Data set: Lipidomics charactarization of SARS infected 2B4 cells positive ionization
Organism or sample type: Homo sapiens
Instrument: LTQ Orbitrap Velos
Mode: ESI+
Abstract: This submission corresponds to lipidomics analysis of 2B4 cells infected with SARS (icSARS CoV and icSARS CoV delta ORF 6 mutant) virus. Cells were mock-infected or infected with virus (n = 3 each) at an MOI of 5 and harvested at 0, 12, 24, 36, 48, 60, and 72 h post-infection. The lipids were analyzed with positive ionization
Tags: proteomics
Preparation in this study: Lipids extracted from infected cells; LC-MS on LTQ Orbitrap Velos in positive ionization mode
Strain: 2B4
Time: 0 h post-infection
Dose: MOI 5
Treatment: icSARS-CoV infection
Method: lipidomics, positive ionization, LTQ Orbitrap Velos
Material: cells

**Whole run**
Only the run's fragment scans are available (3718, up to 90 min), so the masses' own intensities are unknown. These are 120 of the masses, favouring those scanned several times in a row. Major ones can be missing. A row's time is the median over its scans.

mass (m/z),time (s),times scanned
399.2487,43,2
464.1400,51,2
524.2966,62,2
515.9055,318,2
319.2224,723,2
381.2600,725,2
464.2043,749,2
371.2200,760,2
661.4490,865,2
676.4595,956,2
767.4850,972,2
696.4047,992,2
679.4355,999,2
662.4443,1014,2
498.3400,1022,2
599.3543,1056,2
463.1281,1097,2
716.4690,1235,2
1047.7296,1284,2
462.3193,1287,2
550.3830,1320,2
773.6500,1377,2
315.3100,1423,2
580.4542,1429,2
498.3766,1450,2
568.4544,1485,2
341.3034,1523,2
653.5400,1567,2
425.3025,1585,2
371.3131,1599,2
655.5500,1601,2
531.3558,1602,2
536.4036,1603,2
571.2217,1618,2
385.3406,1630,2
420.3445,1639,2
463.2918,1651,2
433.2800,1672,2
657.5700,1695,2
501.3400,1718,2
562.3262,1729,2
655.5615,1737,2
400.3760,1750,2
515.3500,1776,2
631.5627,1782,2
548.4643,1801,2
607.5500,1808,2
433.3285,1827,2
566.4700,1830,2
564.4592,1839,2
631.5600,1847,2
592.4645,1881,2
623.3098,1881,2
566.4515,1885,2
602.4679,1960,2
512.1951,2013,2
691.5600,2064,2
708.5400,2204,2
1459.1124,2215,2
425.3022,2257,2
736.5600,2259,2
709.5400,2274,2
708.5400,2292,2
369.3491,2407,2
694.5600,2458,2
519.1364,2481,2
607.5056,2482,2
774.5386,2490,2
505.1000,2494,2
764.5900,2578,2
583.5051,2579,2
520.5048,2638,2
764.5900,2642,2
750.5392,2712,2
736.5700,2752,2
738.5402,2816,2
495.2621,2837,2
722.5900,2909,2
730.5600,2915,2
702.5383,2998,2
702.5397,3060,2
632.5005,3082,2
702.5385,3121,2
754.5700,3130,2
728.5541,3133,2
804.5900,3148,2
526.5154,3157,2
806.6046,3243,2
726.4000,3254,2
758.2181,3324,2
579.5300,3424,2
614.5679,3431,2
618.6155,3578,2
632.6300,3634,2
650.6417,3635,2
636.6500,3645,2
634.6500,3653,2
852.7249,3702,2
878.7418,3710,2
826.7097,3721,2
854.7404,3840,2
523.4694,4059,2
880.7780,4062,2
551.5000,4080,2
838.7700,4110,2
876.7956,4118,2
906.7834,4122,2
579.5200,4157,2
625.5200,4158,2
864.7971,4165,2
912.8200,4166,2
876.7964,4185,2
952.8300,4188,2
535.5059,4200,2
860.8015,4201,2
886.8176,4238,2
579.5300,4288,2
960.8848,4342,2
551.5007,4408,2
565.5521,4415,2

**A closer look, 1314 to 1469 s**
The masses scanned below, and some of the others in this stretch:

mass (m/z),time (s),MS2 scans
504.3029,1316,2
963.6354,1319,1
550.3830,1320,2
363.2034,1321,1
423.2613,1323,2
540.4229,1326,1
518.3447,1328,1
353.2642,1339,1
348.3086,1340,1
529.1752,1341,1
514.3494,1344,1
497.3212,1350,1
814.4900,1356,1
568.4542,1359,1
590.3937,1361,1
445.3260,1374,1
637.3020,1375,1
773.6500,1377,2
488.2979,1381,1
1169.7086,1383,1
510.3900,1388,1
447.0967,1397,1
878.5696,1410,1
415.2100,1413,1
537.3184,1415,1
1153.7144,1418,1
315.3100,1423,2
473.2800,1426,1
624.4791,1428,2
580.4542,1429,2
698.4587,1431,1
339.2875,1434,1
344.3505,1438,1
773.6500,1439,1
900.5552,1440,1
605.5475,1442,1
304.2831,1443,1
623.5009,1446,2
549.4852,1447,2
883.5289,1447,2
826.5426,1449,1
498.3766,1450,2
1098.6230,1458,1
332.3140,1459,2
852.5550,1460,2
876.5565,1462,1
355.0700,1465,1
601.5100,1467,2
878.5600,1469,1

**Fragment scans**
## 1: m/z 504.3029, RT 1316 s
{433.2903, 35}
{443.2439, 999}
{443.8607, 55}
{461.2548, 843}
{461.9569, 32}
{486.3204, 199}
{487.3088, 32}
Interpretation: Ion formula C23H48NNaO7P+; adduct and structure open. This scan alone may not settle the call.

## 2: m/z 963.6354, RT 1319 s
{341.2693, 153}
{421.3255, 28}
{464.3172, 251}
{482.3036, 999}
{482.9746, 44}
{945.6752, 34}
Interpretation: Ion formula C46H97N2O14P2+; adduct and structure open. This scan alone may not settle the call. Estimated probability 0.94.

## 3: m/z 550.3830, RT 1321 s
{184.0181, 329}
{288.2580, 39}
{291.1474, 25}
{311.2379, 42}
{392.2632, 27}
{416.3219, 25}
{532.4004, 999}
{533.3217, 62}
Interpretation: Ion formula C28H57NO7P+; adduct and structure open. This scan alone may not settle the call. Much of the strong signal is not assigned to this ion.

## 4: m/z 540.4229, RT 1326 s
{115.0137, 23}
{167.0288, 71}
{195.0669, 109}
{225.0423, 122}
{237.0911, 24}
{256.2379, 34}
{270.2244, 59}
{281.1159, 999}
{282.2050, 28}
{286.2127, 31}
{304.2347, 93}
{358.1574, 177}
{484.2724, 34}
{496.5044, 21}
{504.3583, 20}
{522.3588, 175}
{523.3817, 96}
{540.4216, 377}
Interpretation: Tentative composition C31H58NO6+. This scan alone may not settle the call.

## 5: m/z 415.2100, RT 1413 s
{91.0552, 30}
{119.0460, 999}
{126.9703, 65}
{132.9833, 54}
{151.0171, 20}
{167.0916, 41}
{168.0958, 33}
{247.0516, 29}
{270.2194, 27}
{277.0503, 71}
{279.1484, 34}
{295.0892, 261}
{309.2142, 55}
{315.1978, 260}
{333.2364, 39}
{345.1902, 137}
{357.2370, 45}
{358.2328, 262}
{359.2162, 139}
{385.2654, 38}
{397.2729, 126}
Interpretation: Tentative composition C24H31O6+. This scan alone may not settle the call. Much of the strong signal is not assigned to this ion.

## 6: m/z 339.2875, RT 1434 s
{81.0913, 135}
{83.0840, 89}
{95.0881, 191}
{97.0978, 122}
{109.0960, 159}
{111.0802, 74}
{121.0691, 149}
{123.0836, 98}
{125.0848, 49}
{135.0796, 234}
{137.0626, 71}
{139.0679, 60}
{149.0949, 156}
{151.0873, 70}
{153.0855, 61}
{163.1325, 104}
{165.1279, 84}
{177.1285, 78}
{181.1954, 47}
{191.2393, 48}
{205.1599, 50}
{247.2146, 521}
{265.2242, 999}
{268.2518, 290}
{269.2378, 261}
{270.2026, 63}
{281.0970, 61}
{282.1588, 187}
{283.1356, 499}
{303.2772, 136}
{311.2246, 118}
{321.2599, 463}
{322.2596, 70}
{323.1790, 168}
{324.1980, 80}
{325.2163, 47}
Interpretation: Tentative composition C21H39O3+. Much of the strong signal is not assigned to this ion.

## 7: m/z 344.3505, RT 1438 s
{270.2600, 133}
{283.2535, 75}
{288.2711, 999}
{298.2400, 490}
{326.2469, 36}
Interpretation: Ion formula C21H46NO2+; adduct and structure open. This scan alone may not settle the call. Much of the strong signal is not assigned to this ion.

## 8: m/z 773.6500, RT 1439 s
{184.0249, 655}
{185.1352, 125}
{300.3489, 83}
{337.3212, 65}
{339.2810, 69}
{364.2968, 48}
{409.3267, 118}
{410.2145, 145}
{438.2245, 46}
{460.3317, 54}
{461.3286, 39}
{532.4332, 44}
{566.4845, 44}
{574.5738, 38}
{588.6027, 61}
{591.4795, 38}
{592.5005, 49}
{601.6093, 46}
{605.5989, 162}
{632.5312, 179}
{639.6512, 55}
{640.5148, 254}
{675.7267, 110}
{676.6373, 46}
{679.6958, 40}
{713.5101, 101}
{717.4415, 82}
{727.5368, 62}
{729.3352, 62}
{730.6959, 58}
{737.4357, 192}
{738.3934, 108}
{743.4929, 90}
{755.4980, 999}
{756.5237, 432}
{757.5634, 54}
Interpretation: Tentative composition C44H90N2O6P+. This scan alone may not settle the call.

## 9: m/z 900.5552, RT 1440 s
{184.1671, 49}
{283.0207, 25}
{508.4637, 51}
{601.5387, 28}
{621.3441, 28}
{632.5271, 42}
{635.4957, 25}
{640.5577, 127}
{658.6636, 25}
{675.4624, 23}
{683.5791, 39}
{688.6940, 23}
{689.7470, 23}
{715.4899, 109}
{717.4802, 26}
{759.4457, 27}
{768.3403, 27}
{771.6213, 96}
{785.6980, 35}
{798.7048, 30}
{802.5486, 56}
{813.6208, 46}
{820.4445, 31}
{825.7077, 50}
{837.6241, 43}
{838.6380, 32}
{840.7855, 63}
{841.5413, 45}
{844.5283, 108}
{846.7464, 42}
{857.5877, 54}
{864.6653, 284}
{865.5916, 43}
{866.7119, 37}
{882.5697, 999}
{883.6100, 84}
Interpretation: Tentative composition C47H83NO13P+. This ion alone may not settle the call.

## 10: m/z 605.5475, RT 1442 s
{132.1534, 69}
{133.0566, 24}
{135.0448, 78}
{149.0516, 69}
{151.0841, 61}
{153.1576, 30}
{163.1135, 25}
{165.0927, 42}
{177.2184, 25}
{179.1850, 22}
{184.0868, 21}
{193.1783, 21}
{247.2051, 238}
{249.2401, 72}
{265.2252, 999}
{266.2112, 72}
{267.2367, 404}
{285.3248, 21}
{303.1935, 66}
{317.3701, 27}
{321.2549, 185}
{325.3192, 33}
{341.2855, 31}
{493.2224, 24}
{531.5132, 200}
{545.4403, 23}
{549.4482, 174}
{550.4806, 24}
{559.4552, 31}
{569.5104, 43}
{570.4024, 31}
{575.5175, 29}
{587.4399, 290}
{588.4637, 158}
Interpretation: Ion formula C39H73O4+; adduct and structure open. This scan alone may not settle the call.

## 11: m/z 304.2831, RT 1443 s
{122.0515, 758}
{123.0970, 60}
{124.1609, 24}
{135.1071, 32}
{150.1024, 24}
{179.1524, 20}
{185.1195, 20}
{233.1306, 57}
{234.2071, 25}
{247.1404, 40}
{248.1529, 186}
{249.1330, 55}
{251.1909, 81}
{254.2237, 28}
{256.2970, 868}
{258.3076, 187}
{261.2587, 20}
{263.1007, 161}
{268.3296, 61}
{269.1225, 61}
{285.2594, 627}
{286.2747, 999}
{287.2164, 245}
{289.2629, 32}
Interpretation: Tentative composition C17H38NO3+. Much of the strong signal is not assigned to this ion.

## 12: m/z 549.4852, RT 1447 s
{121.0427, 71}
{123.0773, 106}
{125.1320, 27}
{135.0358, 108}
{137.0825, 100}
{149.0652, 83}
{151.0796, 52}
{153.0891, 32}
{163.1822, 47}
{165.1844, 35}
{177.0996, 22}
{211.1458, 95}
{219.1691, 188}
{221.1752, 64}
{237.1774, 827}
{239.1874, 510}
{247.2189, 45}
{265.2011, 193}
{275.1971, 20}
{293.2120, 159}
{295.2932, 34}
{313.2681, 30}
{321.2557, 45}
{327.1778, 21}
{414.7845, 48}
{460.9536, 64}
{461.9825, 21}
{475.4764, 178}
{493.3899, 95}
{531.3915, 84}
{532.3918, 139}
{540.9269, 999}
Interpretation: Ion formula C35H65O4+; adduct and structure open. This scan alone may not settle the call. Much of the strong signal is not assigned to this ion.

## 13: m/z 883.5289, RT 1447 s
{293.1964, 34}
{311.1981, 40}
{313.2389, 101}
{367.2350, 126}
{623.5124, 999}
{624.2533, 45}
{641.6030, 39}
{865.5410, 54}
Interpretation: Probably PI 38:6, C47H79O13P, as [M+H]+. This scan alone may not settle the call. Estimated probability 0.90.

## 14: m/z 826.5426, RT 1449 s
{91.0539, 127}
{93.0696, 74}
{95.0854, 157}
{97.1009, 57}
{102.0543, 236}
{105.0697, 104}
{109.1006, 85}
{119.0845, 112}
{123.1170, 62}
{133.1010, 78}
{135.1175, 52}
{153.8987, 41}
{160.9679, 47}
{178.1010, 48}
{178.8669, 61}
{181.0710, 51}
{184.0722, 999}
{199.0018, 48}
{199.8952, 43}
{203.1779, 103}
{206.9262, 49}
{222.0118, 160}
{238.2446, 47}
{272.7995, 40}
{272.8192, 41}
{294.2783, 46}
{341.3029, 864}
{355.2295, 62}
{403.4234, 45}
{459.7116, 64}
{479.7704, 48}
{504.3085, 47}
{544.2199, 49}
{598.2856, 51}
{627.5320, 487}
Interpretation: Tentative composition C41H81NO13P+. This ion alone may not settle the call. Estimated probability 0.53.

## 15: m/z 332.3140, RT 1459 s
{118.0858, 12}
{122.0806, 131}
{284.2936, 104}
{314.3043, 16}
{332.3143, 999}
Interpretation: Precursor loses H2O to 314.3043. Tentative composition C19H42NO3+. Estimated probability 0.62.

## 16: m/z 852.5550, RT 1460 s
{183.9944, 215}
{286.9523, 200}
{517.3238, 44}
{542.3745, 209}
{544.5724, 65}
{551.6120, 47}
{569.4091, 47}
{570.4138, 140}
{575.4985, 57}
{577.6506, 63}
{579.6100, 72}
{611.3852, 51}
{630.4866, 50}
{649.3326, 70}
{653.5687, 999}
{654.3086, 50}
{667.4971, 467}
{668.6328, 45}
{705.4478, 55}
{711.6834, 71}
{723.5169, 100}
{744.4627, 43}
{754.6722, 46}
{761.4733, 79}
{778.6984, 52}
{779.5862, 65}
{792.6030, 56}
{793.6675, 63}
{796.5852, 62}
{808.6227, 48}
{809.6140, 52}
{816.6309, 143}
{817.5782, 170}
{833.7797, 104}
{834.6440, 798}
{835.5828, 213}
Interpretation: Tentative composition C43H83NO13P+.

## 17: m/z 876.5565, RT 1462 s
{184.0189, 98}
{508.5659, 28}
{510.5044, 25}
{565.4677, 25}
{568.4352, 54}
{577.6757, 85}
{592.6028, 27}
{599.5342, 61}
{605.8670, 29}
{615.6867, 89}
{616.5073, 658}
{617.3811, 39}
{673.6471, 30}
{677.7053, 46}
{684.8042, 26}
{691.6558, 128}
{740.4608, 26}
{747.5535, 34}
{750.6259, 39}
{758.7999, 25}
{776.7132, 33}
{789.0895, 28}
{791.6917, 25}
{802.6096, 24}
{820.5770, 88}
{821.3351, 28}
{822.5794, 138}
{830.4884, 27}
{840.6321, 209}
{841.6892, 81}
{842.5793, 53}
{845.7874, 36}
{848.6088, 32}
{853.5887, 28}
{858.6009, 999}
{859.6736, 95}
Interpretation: Tentative composition C45H83NO13P+. This ion alone may not settle the call. Much of the strong signal is not assigned to this ion.

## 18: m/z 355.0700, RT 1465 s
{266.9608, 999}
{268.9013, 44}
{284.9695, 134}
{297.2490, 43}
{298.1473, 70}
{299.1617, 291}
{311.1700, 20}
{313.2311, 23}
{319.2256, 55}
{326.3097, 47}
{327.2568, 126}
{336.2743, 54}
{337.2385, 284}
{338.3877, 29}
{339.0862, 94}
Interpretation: Reads as siloxane background ion. This scan alone may not settle the call. Estimated probability 0.76.

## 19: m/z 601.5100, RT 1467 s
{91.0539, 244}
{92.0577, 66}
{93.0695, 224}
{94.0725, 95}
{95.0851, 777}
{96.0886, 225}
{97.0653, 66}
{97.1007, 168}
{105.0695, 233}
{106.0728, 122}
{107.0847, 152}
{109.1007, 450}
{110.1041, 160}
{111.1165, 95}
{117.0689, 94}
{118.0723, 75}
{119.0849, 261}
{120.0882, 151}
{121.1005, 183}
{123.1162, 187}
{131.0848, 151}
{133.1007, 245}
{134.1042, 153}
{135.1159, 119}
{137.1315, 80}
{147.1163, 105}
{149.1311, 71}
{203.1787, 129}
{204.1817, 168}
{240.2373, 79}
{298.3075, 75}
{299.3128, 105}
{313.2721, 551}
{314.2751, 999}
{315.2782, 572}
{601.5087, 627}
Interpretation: Small ions: 133.1007 C10H13+, 119.0849 C9H11+, 109.1007 C8H13+, 95.0851 C7H11+, 91.0539 C7H7+. Possible markers: 91.0539 (benzyl or tropylium).

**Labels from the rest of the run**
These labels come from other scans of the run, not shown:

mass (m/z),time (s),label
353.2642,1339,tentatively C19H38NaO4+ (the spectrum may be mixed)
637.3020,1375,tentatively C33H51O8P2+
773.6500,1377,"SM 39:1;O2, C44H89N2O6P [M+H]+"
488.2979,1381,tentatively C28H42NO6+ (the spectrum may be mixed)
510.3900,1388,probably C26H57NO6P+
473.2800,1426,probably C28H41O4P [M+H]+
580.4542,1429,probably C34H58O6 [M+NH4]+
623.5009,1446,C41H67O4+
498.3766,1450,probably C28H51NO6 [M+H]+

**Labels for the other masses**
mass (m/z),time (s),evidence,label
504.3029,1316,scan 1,probably C23H48NNaO7P+
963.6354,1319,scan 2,probably C46H97N2O14P2+
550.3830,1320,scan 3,probably C28H57NO7P+ (the spectrum may be mixed)
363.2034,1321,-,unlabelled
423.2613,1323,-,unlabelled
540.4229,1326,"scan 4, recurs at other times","tentatively C31H58NO6+ (perhaps background, or a peak's tail)"
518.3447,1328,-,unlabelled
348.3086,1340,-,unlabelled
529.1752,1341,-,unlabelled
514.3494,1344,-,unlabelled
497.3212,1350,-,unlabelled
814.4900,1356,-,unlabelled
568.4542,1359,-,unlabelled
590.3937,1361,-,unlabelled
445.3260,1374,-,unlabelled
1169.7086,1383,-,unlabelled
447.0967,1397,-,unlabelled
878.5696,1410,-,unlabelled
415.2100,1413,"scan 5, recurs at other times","tentatively C24H31O6+ (the spectrum may be mixed) (perhaps background, or a peak's tail)"
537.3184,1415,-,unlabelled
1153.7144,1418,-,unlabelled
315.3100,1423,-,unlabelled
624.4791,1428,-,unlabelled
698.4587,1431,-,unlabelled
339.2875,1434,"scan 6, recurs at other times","tentatively C21H39O3+ (the spectrum may be mixed) (perhaps background, or a peak's tail)"
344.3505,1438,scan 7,probably C21H46NO2+ (the spectrum may be mixed)
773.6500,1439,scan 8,tentatively C44H90N2O6P+
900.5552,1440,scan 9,tentatively C47H83NO13P+
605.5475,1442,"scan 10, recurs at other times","probably C39H73O4+ (perhaps background, or a peak's tail)"
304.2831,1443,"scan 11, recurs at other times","tentatively C17H38NO3+ (the spectrum may be mixed) (perhaps background, or a peak's tail)"
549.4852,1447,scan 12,probably C35H65O4+ (the spectrum may be mixed)
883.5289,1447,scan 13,"likely PI 38:6, C47H79O13P [M+H]+"
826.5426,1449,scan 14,tentatively C41H81NO13P+
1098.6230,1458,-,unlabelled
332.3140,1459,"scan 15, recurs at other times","tentatively C19H42NO3+ (perhaps background, or a peak's tail)"
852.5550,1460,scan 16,tentatively C43H83NO13P+
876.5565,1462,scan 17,tentatively C45H83NO13P+ (the spectrum may be mixed)
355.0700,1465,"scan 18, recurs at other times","probably a siloxane background ion (perhaps background, or a peak's tail)"
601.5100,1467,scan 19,unlabelled
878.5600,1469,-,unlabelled